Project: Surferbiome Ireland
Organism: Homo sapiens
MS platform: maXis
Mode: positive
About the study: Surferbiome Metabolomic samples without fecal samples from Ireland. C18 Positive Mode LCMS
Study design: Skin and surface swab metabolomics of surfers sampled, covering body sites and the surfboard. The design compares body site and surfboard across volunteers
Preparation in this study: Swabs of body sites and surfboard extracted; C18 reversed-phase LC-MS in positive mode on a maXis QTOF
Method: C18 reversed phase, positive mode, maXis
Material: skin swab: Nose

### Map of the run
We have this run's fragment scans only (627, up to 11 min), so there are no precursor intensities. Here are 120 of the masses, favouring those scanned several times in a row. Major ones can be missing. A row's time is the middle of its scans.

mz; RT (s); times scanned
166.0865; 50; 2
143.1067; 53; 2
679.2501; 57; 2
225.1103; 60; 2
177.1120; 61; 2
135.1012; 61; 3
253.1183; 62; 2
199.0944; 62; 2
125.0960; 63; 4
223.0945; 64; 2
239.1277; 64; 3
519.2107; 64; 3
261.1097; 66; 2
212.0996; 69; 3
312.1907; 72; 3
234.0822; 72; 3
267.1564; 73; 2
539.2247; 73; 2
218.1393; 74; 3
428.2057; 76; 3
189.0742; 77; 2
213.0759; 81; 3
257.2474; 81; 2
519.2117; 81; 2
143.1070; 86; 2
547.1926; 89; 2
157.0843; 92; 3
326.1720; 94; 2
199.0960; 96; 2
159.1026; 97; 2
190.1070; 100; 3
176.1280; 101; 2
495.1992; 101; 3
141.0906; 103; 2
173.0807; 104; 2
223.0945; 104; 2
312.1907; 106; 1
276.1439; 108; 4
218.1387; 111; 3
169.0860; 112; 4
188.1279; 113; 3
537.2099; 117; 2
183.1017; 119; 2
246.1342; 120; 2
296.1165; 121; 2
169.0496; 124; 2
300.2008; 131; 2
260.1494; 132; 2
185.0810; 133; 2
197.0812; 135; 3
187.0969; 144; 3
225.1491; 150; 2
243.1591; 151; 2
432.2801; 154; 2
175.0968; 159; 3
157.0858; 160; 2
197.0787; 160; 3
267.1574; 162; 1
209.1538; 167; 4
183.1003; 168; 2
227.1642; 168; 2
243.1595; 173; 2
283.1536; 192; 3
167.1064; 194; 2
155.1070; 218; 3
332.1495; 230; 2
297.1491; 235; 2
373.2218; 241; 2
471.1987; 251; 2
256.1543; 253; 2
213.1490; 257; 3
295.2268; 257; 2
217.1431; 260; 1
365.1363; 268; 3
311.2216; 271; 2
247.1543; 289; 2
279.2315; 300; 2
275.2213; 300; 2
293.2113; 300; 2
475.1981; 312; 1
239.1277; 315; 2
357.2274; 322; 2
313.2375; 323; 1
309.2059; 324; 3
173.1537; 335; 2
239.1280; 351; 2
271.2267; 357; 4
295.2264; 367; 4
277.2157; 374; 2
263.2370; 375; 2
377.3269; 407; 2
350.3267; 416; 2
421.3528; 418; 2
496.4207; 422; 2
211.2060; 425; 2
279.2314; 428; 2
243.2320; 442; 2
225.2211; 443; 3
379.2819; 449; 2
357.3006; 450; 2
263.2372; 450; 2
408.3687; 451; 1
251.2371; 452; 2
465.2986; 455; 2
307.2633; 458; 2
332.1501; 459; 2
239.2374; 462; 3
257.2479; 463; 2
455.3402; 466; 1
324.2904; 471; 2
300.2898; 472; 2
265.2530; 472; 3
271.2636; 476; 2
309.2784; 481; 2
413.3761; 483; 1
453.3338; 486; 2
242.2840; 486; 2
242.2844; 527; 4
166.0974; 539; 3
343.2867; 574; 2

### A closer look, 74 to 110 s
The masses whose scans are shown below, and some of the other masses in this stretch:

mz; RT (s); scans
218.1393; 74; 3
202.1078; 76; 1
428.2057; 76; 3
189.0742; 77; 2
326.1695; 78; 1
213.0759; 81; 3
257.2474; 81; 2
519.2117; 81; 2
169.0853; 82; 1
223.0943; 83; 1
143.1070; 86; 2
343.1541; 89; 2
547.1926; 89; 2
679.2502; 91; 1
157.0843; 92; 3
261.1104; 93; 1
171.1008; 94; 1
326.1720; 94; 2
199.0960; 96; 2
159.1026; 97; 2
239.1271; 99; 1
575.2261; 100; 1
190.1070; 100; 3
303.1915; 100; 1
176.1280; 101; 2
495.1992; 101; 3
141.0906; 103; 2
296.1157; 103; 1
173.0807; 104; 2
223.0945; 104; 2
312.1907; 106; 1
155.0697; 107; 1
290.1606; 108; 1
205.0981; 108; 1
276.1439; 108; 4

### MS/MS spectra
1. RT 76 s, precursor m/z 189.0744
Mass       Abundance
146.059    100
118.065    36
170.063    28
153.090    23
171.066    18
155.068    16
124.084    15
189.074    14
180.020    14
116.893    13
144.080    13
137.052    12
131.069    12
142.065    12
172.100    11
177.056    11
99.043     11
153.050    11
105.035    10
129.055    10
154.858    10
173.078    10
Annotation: Low-mass fragments fit 129.055 C6H9O3+.

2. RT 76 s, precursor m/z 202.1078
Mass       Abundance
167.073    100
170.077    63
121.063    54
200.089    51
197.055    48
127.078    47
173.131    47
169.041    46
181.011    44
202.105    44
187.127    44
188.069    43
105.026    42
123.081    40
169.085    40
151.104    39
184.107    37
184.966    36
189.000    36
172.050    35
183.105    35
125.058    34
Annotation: Best ion formula, uncertain: C9H16NO4+. Some main peaks are unassigned, so the spectrum may be mixed.

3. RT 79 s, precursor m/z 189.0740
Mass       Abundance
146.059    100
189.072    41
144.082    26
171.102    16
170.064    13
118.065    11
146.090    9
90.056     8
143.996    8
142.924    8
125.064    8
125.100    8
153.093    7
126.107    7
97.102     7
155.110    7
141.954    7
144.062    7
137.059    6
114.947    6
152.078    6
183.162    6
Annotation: Unassigned.

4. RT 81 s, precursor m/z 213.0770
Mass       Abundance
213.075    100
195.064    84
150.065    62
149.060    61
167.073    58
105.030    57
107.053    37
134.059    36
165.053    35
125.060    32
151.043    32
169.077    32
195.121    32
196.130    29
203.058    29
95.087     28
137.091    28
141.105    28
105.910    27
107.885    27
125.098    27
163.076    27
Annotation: Best ion formula, uncertain: C10H13O5+. Some main peaks are unassigned, so the spectrum may be mixed.

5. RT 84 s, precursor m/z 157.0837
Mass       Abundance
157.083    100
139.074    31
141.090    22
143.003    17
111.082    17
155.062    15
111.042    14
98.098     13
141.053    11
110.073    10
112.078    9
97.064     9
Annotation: Best ion formula, uncertain: C6H14NaO3+.

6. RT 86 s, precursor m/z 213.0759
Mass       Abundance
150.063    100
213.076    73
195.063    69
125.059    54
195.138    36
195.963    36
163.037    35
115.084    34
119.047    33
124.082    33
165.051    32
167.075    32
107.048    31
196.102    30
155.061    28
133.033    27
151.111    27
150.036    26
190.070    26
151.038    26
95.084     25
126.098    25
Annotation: Best ion formula, uncertain: C10H13O5+. Some main peaks are unassigned, so the spectrum may be mixed.

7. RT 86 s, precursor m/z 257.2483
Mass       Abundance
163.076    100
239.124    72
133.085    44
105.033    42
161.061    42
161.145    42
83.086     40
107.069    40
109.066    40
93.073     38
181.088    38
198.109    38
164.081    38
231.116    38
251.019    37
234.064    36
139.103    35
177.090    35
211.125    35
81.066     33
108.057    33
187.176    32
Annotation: Best ion formula, uncertain: C16H33O2+. Some main peaks are unassigned, so the spectrum may be mixed.

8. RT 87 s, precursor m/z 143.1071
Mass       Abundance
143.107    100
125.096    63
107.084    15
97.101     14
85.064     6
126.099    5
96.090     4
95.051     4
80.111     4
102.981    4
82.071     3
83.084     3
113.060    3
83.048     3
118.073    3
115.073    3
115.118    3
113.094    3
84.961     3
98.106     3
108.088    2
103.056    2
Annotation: The ion is C8H15O2+. This scan alone may not settle the call.
Chance of each structure for C8H14O2 [M+H]+: CCCC1CCCC(=O)O1, p=0.17 | 4,6-dimethyloxepan-2-one, CC1COC(=O)CC(C)C1, p=0.08 | 5,7-dimethyloxepan-2-one, CC1CCC(=O)OC(C)C1, p=0.07 | gamma-Octanolactone, CCCCC1CCC(=O)O1, p=0.04 | 5-(2-methylpropyl)oxolan-2-one, CC(C)CC1CCC(=O)O1, p=0.03 | something else, p=0.61
Peak formulas, by exact mass: 83.048 = C5H7O+ loss of C3H8O | 97.101 = C7H13+ loss of CH2O2 | 113.060 = C6H9O2+ loss of C2H6 | 125.096 = C8H13O+ loss of H2O | 143.107 = precursor

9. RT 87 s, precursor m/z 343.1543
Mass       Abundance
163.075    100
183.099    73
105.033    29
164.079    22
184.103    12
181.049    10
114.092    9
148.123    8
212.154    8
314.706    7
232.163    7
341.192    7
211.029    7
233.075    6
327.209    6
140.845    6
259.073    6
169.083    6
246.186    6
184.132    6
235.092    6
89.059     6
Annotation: Tentatively Di(propylene glycol) dibenzoate, CC(COCC(C)OC(=O)c1ccccc1)OC(=O)c1ccccc1 (C20H22O5, [M+H]+).
Chance of each structure for C20H22O5 [M+H]+: Di(propylene glycol) dibenzoate, CC(COCC(C)OC(=O)c1ccccc1)OC(=O)c1ccccc1, p=0.53 | 2-(2-benzoyloxypropoxy)propyl benzoate, CC(COC(=O)c1ccccc1)OCC(C)OC(=O)c1ccccc1, p=0.09 | 3-(3-benzoyloxypropoxy)propyl benzoate, O=C(OCCCOCCCOC(=O)c1ccccc1)c1ccccc1, p=0.08 | something else, p=0.30
Peak formulas, by exact mass: 105.033 = C7H5O+ | 163.075 = C10H11O2+ | 181.049 = C9H9O4+

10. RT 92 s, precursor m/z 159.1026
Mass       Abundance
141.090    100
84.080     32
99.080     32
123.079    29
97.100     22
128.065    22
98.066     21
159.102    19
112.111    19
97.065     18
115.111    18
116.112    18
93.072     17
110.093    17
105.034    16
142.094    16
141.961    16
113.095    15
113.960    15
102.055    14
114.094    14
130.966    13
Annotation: Neutral losses: C2H4O2 to 99.080. Low-mass fragments fit 97.100 C7H13+.

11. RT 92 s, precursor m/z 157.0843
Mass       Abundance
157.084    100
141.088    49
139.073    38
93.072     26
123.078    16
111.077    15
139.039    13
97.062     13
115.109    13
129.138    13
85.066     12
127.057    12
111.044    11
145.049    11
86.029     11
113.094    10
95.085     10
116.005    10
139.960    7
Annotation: Best ion formula, uncertain: C6H14NaO3+. This scan alone may not settle the call.

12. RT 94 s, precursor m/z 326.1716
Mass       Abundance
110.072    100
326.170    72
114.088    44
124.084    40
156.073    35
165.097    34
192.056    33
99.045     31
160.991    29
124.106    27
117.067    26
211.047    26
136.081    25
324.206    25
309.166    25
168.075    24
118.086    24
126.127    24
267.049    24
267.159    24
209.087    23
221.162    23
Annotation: Low-mass fragments fit 126.127 C8H16N+, 118.086 C5H12NO2+.

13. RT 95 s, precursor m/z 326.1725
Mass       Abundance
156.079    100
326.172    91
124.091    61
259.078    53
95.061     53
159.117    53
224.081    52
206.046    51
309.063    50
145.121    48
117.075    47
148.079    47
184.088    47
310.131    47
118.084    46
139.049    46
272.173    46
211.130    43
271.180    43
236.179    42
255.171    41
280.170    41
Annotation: Low-mass fragments fit 159.117 C12H15+, 95.061 C5H7N2+.

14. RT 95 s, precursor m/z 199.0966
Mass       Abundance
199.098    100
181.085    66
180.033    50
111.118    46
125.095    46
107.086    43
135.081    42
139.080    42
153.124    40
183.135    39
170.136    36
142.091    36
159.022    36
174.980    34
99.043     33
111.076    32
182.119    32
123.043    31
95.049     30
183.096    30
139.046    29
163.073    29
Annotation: The ion is C10H15O4+.

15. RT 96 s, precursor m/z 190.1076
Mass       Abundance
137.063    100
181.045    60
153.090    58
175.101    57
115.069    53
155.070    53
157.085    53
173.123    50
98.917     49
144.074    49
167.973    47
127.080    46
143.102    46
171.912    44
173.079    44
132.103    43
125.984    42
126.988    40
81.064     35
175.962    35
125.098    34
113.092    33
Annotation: The ion is C8H16NO4+. Some main peaks are unassigned, so the spectrum may be mixed.

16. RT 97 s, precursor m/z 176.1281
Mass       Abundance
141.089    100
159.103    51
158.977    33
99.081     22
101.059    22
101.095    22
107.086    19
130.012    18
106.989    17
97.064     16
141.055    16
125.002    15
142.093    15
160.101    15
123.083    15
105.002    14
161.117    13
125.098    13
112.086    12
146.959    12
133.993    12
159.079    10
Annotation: The ion is C8H18NO3+.

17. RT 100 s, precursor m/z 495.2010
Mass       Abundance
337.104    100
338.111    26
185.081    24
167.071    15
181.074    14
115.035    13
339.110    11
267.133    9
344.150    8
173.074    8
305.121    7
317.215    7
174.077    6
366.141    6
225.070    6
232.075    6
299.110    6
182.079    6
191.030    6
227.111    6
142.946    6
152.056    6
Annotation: Low-mass fragments fit 167.071 C9H11O3+.

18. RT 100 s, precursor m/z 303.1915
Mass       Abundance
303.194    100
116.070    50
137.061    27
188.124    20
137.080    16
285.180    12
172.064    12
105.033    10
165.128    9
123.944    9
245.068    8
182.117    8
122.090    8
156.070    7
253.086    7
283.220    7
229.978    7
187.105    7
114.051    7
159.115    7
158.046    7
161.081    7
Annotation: Neutral losses: H2O to 285.180. Low-mass fragments fit 165.128 C11H17O+, 116.070 C5H10NO2+.

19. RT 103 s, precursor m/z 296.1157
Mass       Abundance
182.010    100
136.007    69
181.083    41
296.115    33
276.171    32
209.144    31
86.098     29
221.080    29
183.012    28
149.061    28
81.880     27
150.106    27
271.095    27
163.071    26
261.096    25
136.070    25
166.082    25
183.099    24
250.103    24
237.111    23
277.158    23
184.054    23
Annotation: Unassigned.

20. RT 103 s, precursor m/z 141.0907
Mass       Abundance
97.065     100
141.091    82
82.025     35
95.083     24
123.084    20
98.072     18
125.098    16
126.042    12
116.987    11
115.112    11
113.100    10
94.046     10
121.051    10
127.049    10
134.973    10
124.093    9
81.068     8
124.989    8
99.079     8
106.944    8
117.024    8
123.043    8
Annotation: Best ion formula, uncertain: C8H13O2+.

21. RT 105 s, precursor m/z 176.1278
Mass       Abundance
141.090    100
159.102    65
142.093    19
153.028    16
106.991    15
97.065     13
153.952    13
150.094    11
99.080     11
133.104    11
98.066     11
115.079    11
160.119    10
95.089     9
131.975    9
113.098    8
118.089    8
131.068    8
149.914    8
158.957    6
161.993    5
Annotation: The ion is C8H18NO3+.
Peak formulas, by exact mass: 97.065 = C6H9O+ | 99.080 = C6H11O+ loss of C2H7NO2 | 141.090 = C8H13O2+ loss of H2O + NH3 | 159.102 = C8H15O3+ loss of NH3

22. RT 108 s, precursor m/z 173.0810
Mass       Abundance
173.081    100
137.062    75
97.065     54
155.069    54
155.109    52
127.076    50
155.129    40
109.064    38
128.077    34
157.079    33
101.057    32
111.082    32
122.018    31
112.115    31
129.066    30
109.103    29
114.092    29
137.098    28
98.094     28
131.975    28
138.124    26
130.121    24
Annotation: Neutral losses: CH2O2 + H2O to 109.064. Low-mass fragments fit 97.065 C6H9O+.

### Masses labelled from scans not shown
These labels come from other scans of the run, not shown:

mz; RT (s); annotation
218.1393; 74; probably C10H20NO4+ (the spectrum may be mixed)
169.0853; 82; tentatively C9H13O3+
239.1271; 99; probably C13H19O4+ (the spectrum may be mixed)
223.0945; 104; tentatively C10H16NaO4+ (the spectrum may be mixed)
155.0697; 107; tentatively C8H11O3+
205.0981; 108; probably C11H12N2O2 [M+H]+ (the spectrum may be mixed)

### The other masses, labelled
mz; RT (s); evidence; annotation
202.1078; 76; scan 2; tentatively C9H16NO4+ (the spectrum may be mixed)
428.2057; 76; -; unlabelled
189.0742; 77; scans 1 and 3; unlabelled
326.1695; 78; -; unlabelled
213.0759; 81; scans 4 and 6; tentatively C10H13O5+ (the spectrum may be mixed)
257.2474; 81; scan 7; tentatively C16H33O2+ (the spectrum may be mixed)
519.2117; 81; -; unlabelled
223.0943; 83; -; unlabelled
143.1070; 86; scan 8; probably C8H15O2+
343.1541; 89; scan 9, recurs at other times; tentatively Di(propylene glycol) dibenzoate, C20H22O5 [M+H]+, usually a lab contaminant (perhaps background, or a peak's tail)
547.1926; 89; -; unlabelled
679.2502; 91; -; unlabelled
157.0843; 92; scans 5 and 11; tentatively C6H14NaO3+
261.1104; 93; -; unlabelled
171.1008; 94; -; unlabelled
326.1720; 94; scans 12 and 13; unlabelled
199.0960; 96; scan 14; probably C10H15O4+
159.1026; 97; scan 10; unlabelled
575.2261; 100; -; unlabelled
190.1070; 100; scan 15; probably C8H16NO4+ (the spectrum may be mixed)
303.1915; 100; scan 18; unlabelled
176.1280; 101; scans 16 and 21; probably C8H18NO3+
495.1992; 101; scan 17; unlabelled
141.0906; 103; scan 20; tentatively C8H13O2+
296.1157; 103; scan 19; unlabelled
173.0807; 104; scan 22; unlabelled
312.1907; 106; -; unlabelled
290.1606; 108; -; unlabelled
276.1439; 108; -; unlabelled